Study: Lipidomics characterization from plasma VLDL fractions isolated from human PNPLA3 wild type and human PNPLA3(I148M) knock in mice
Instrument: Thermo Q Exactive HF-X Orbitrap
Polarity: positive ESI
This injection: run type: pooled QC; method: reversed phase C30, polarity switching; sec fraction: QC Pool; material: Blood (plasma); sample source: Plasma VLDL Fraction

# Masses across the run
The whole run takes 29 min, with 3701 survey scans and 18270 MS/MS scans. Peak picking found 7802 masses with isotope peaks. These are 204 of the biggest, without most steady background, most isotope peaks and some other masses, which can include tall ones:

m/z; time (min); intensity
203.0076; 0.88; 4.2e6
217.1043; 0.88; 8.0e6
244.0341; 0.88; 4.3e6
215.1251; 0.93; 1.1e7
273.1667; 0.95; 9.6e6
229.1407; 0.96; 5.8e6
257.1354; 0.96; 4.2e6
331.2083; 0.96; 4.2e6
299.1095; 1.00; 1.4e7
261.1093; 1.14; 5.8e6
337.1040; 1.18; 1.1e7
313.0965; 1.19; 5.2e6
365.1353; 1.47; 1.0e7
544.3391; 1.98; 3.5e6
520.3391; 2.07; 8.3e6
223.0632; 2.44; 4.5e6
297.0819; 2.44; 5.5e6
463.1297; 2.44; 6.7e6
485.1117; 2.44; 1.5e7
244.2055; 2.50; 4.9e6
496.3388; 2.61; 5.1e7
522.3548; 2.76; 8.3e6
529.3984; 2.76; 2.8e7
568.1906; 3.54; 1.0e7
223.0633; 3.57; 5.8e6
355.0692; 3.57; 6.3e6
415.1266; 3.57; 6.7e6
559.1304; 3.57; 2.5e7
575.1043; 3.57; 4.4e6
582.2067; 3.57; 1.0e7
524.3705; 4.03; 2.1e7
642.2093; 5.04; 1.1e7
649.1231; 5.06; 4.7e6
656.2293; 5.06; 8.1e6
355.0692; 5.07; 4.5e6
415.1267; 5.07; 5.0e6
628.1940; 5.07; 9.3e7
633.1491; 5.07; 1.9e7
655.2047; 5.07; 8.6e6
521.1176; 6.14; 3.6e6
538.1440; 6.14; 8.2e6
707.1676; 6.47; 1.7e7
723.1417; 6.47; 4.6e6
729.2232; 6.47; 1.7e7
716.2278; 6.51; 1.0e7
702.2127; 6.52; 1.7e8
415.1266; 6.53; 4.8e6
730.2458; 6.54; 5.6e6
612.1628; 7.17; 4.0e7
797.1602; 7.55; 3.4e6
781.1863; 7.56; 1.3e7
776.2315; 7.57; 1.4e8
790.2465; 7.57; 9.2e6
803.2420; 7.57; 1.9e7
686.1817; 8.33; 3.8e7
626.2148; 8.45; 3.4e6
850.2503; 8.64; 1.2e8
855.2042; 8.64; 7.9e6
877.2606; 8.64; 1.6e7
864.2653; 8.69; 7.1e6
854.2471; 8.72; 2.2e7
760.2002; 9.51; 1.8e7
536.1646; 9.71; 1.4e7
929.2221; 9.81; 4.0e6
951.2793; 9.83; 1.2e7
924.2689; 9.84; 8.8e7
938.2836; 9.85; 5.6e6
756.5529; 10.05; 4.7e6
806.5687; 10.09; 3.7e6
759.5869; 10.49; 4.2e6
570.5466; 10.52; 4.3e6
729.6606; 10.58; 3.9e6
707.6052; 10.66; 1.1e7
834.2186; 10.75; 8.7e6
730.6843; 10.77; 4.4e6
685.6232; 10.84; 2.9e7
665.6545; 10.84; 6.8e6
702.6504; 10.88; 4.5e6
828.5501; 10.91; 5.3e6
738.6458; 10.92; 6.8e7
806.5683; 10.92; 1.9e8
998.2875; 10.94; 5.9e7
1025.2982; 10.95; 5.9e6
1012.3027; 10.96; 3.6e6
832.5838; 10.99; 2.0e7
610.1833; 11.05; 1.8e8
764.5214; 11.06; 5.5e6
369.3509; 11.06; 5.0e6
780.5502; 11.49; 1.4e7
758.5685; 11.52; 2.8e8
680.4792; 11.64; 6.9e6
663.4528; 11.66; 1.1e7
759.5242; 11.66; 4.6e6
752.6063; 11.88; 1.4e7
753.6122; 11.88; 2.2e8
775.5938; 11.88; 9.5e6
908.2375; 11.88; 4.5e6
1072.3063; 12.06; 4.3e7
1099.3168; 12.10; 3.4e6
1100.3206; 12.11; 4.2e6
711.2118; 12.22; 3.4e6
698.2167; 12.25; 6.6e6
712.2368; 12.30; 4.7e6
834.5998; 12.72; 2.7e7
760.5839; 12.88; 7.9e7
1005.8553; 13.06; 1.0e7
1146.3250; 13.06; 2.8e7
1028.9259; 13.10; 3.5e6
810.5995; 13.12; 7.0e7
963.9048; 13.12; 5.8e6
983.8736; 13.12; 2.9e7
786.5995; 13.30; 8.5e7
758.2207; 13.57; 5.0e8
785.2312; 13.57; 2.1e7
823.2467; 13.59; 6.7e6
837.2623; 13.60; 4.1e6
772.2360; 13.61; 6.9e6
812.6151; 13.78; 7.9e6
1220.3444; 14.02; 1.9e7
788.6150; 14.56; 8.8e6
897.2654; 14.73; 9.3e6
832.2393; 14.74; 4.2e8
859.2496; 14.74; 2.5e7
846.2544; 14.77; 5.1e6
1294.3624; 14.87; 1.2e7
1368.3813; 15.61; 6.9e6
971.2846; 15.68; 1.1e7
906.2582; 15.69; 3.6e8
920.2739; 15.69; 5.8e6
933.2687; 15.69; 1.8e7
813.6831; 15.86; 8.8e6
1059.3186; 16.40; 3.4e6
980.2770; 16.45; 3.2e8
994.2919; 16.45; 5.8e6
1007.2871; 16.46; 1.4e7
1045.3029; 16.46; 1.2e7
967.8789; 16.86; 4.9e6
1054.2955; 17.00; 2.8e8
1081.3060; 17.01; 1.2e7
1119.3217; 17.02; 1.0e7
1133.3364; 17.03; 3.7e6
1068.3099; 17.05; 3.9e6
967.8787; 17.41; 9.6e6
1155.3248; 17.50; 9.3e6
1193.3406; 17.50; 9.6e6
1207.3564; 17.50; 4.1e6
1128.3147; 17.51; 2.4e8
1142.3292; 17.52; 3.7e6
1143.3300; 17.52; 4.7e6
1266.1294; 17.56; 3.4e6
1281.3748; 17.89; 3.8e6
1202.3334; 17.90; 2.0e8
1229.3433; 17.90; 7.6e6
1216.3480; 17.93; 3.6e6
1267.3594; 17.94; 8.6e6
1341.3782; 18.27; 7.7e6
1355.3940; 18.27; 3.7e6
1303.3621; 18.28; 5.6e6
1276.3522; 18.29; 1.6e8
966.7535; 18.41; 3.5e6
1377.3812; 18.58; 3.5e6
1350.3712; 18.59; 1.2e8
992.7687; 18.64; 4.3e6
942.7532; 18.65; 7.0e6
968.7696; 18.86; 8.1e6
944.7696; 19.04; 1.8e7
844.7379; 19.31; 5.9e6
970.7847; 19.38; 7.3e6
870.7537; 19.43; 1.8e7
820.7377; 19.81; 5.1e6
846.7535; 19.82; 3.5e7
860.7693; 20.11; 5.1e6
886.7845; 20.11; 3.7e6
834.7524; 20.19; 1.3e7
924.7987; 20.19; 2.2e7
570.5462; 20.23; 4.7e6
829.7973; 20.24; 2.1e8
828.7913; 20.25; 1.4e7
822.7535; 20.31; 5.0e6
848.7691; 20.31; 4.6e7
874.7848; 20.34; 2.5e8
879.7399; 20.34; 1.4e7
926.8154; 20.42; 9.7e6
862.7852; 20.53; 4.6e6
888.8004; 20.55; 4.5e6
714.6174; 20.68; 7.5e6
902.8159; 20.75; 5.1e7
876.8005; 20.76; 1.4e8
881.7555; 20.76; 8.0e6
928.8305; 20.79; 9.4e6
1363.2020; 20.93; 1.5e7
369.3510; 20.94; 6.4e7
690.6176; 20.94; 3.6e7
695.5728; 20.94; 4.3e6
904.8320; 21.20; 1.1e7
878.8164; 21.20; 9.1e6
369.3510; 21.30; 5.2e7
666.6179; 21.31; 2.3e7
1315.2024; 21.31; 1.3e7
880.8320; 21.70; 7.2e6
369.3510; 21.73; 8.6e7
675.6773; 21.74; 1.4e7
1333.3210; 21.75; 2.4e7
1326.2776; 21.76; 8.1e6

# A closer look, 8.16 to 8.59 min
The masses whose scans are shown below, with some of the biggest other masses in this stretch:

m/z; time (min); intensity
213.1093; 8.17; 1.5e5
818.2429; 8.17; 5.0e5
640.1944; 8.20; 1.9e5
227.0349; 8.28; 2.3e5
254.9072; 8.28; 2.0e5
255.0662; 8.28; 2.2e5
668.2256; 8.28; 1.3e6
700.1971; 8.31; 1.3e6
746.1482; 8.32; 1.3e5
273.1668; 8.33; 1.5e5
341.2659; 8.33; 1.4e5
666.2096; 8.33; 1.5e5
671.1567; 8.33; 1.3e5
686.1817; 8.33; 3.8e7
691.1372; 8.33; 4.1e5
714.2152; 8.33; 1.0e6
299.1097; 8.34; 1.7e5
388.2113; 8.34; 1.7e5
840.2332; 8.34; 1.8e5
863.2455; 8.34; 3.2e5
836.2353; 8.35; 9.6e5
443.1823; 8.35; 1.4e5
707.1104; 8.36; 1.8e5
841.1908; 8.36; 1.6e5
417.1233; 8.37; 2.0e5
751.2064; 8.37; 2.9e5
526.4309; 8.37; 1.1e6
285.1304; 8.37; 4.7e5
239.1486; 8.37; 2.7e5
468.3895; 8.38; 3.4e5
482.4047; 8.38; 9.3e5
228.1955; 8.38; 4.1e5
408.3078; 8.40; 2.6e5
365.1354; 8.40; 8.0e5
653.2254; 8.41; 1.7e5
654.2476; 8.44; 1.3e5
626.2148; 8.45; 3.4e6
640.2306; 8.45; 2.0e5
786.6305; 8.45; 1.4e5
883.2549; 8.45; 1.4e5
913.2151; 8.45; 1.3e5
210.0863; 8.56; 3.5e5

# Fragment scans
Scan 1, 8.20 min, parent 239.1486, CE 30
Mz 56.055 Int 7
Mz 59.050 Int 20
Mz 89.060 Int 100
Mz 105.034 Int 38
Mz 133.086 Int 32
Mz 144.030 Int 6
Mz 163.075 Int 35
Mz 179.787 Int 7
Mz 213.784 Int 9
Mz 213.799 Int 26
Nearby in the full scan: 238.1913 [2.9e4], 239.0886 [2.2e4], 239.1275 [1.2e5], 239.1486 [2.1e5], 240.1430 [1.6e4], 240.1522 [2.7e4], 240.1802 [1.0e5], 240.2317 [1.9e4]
C10H23O6+; most likely C10H22O6 as [M+H]+. No structure assigned. Class: Organooxygen compounds.
Peak formulas, by exact mass:
- 59.050 C3H7O+
- 89.060 C4H9O2+
- 105.034 C7H5O+
- 133.086 C6H13O3+

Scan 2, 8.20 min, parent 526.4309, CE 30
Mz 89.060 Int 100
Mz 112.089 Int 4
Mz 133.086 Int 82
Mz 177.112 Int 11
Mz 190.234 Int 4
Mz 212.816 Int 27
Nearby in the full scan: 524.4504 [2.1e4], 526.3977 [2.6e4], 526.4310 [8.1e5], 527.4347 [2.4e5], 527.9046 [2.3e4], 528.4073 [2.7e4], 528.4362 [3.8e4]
C27H60NO8+; most likely C27H56O8 as [M+NH4]+. No structure assigned. Class: Organooxygen compounds.
Possible structures for C27H56O8 [M+NH4]+ (probability):
- CCCCCCCCCCCCCOCCOCCOCCOCCOCCOCCOCCO, p=19%
- CCCCCCCCCCCC(C)OCCOCCOCCOCCOCCOCCOCCO (in silico), p=10%
- something else, p=71%

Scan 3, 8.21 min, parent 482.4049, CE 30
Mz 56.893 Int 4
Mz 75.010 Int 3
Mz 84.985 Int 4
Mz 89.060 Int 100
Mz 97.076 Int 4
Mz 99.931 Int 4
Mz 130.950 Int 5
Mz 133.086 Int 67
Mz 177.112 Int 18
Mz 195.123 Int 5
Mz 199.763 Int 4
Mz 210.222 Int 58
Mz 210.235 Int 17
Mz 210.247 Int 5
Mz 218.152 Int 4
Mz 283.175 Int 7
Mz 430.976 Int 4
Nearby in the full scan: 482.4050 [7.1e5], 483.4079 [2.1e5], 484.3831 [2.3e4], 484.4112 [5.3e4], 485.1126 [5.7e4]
Ion formula C25H56NO7+; adduct and structure open. Class: Organooxygen compounds.
Peak formulas, by exact mass:
- 195.123 C8H19O5+
- 210.222 C14H28N+
- 283.175 C12H27O7+

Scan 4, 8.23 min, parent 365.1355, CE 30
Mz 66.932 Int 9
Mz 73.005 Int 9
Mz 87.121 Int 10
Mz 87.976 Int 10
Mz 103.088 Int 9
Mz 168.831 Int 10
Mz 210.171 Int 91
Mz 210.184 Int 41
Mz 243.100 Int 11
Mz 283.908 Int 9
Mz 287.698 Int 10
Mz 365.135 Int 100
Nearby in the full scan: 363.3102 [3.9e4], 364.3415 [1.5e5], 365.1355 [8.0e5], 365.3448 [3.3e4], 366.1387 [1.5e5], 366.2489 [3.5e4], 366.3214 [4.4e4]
Tentative composition C20H22NaO5+. Another ion of the same compound would help confirm this. Some main peaks are unassigned, so the spectrum may be mixed.

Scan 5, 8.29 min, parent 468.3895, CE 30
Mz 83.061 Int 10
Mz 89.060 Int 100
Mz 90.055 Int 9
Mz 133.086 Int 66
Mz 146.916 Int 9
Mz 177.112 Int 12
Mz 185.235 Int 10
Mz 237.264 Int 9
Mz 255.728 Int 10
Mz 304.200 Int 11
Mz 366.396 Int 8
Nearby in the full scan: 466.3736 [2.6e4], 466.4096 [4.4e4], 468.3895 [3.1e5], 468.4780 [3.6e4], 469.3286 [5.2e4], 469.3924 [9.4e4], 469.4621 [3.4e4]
[M+NH4]+ of C24H50O7; a weak lead is Hexaethylene glycol monododecyl ether, CCCCCCCCCCCCOCCOCCOCCOCCOCCOCCO or something close to it.
Possible structures for C24H50O7 [M+NH4]+ (probability):
- Hexaethylene glycol monododecyl ether, CCCCCCCCCCCCOCCOCCOCCOCCOCCOCCO, p=27%
- something else, p=73%

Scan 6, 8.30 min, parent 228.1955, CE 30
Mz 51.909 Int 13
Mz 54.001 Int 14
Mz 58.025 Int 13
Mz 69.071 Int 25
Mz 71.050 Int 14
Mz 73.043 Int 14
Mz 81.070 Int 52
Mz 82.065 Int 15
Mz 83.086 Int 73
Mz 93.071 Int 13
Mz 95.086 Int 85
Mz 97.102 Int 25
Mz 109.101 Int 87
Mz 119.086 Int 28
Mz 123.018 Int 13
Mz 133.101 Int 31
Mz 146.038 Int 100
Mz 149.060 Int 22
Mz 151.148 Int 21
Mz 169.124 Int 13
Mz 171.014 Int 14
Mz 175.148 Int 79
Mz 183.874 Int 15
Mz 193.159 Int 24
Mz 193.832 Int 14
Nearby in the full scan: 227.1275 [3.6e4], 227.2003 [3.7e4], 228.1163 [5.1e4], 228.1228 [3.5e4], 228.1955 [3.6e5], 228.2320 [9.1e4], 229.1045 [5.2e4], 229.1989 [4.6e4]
Ion formula C13H26NO2+; adduct and structure open.
Peak formulas, by exact mass:
- 69.071 C5H9+
- 71.050 C4H7O+
- 81.070 C6H9+
- 83.086 C6H11+
- 93.071 C7H9+
- 95.086 C7H11+
- 97.102 C7H13+
- 109.101 C8H13+
- 119.086 C9H11+
- 133.101 C10H13+
- 151.148 C11H19+ loss of C2H7NO2
- 175.148 C13H19+ loss of 2 H2O + NH3
- 193.159 C13H21O+ loss of H2O + NH3

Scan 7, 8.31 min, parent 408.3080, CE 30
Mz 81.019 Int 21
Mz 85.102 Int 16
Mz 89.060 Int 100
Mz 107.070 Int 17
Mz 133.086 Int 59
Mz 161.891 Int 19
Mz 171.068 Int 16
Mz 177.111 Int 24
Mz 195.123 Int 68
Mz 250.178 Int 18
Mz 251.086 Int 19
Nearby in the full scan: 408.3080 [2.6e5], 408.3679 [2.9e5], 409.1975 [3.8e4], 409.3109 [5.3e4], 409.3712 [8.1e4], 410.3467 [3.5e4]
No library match. Formula: undetermined. Small ions: 133.086 C6H13O3+, 107.070 C4H11O3+, 89.060 C4H9O2+. The spectrum may be mixed.

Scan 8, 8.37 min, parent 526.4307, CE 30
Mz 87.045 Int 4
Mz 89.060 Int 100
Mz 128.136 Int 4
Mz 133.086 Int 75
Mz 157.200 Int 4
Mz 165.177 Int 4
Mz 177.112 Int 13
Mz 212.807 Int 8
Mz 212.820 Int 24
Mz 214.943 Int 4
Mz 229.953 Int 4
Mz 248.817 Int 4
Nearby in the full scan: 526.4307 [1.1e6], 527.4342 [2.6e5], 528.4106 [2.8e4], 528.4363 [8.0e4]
C27H60NO8+; most likely C27H56O8 as [M+NH4]+. No structure assigned. Class: Organooxygen compounds.
Possible structures for C27H56O8 [M+NH4]+ (probability):
- CCCCCCCCCCCCCOCCOCCOCCOCCOCCOCCOCCO, p=19%
- CCCCCCCCCCCC(C)OCCOCCOCCOCCOCCOCCOCCO (in silico), p=10%
- something else, p=71%

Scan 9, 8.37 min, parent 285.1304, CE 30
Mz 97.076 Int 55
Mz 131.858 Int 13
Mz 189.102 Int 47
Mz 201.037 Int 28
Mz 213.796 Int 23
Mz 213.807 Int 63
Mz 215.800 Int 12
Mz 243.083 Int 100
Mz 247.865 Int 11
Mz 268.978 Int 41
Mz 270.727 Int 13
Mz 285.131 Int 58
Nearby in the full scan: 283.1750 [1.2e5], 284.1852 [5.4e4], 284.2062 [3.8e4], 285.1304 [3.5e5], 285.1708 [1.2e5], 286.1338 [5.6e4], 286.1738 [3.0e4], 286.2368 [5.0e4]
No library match. Formula: undetermined. Neutral losses: C3H6 to 243.083.

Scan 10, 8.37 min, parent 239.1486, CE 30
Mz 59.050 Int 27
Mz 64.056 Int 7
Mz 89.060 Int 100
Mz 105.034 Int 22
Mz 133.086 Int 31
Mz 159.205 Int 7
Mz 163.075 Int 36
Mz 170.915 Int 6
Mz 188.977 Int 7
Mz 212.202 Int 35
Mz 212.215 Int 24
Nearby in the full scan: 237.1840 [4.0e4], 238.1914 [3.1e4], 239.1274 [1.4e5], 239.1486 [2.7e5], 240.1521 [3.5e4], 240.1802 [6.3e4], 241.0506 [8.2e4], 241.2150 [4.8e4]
Tentatively pentaethylene glycol, OCCOCCOCCOCCOCCO (C10H22O6, [M+H]+). This spectrum alone may not be enough to confirm it.
Possible structures for C10H22O6 [M+H]+ (probability):
- pentaethylene glycol, OCCOCCOCCOCCOCCO, p=60%
- something else, p=40%
Peak formulas, by exact mass:
- 59.050 C3H7O+
- 89.060 C4H9O2+
- 105.034 C7H5O+
- 133.086 C6H13O3+

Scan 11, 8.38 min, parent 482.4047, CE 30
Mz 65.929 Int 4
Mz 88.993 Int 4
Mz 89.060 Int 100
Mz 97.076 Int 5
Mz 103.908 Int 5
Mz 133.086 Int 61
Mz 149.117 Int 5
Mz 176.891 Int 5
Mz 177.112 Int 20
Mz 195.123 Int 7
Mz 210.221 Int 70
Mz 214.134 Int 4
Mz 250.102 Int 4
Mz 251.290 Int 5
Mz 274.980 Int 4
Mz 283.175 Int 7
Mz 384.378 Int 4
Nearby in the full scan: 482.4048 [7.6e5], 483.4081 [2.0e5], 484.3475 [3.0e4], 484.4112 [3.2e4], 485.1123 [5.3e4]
C25H56NO7+; most likely C25H52O7 as [M+NH4]+. No structure assigned. Class: Organooxygen compounds.
Possible structures for C25H52O7 [M+NH4]+ (probability):
- CCCCCCCCCCCCCOCCOCCOCCOCCOCCOCCO, p=27%
- CCCCCCCCCCCC(C)OCCOCCOCCOCCOCCOCCO (in silico), p=8%
- something else, p=65%
Peak formulas, by exact mass:
- 149.117 C7H17O3+
- 195.123 C8H19O5+
- 283.175 C12H27O7+

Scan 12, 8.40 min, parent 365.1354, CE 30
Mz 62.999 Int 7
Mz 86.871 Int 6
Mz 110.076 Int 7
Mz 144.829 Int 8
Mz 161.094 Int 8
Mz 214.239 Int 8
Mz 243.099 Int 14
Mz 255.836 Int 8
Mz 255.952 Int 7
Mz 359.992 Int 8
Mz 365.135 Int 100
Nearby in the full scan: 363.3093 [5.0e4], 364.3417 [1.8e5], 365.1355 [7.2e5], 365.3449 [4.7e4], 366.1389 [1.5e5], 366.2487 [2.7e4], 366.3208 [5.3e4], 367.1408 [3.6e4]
Tentative composition C20H22NaO5+. Another ion of the same compound would help confirm this.

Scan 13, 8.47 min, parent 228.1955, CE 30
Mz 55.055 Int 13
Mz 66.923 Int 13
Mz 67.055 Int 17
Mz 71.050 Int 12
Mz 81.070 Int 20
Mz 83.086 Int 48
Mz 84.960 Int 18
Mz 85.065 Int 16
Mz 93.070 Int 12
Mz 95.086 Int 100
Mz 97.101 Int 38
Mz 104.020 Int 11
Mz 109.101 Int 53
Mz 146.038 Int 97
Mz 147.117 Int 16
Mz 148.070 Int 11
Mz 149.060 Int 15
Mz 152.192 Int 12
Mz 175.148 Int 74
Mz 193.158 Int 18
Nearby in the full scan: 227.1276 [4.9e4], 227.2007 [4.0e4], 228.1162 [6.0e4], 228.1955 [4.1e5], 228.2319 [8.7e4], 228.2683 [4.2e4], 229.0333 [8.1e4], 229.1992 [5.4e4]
Ion formula C13H26NO2+; adduct and structure open.
Peak formulas, by exact mass:
- 55.055 C4H7+
- 67.055 C5H7+
- 71.050 C4H7O+
- 81.070 C6H9+
- 83.086 C6H11+
- 85.065 C5H9O+
- 93.070 C7H9+
- 95.086 C7H11+
- 97.101 C7H13+
- 109.101 C8H13+
- 147.117 C11H15+
- 175.148 C13H19+ loss of 2 H2O + NH3
- 193.158 C13H21O+ loss of H2O + NH3

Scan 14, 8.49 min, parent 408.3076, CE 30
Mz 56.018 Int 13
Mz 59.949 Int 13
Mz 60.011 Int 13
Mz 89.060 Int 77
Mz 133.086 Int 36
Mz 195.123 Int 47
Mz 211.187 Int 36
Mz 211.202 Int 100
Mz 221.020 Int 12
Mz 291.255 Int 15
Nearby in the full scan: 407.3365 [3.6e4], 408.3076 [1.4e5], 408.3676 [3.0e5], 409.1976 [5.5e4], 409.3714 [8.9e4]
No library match. Formula: undetermined. Small ions: 133.086 C6H13O3+, 89.060 C4H9O2+. The spectrum may be mixed.

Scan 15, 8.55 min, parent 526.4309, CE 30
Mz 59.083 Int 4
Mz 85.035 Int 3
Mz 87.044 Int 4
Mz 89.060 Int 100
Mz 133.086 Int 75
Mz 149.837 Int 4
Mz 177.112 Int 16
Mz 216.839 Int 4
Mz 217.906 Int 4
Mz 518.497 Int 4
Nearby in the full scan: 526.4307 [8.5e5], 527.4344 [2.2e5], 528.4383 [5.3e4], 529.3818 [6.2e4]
C27H60NO8+; most likely C27H56O8 as [M+NH4]+. No structure assigned.
Possible structures for C27H56O8 [M+NH4]+ (probability):
- CCCCCCCCCCCCCOCCOCCOCCOCCOCCOCCOCCO, p=19%
- CCCCCCCCCCCC(C)OCCOCCOCCOCCOCCOCCOCCO (in silico), p=10%
- something else, p=71%

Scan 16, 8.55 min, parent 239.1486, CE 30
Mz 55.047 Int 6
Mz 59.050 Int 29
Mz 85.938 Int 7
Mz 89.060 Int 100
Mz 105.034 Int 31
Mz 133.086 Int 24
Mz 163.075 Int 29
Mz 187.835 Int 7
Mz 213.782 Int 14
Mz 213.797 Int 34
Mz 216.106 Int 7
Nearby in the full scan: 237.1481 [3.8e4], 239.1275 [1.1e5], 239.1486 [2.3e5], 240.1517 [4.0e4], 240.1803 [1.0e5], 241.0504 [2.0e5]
C10H23O6+; most likely C10H22O6 as [M+H]+. No structure assigned. Class: Organooxygen compounds.
Peak formulas, by exact mass:
- 59.050 C3H7O+
- 89.060 C4H9O2+
- 105.034 C7H5O+
- 133.086 C6H13O3+

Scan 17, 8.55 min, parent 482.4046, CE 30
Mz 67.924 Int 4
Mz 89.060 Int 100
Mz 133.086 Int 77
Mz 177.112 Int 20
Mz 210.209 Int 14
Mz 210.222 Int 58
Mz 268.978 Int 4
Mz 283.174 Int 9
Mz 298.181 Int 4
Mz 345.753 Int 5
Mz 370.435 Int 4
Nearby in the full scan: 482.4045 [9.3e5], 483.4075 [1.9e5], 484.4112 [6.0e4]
Ion formula C25H56NO7+; adduct and structure open. Class: Organooxygen compounds.
Peak formulas, by exact mass:
- 210.222 C14H28N+

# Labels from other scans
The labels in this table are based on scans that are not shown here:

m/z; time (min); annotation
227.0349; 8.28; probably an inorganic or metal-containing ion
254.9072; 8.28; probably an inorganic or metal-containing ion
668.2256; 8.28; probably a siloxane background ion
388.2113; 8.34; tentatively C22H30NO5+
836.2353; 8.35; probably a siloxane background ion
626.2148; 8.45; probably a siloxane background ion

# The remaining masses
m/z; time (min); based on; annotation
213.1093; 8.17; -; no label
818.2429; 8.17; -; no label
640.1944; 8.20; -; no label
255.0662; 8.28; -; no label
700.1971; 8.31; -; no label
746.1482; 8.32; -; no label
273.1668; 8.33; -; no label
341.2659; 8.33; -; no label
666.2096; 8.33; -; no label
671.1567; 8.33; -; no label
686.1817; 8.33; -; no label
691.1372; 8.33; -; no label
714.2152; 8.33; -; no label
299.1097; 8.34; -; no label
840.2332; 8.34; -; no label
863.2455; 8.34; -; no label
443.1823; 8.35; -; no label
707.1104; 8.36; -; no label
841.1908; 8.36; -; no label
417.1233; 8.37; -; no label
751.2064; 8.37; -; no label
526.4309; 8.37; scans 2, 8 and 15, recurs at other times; probably C27H56O8 [M+NH4]+ (perhaps background, or a peak's tail)
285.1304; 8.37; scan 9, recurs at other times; no label (perhaps background, or a peak's tail)
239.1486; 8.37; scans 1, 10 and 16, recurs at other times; tentatively pentaethylene glycol, C10H22O6 [M+H]+, usually a lab contaminant (perhaps background, or a peak's tail)
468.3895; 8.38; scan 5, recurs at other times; tentatively Hexaethylene glycol monododecyl ether or an isomer, C24H50O7 [M+NH4]+, usually a lab contaminant (perhaps background, or a peak's tail)
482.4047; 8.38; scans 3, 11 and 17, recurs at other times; probably C25H52O7 [M+NH4]+ (perhaps background, or a peak's tail)
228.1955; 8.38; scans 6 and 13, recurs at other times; C13H26NO2+ (perhaps background, or a peak's tail)
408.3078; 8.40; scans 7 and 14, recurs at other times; no label (perhaps background, or a peak's tail)
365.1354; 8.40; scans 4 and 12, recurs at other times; tentatively C20H22NaO5+ (the spectrum may be mixed) (perhaps background, or a peak's tail)
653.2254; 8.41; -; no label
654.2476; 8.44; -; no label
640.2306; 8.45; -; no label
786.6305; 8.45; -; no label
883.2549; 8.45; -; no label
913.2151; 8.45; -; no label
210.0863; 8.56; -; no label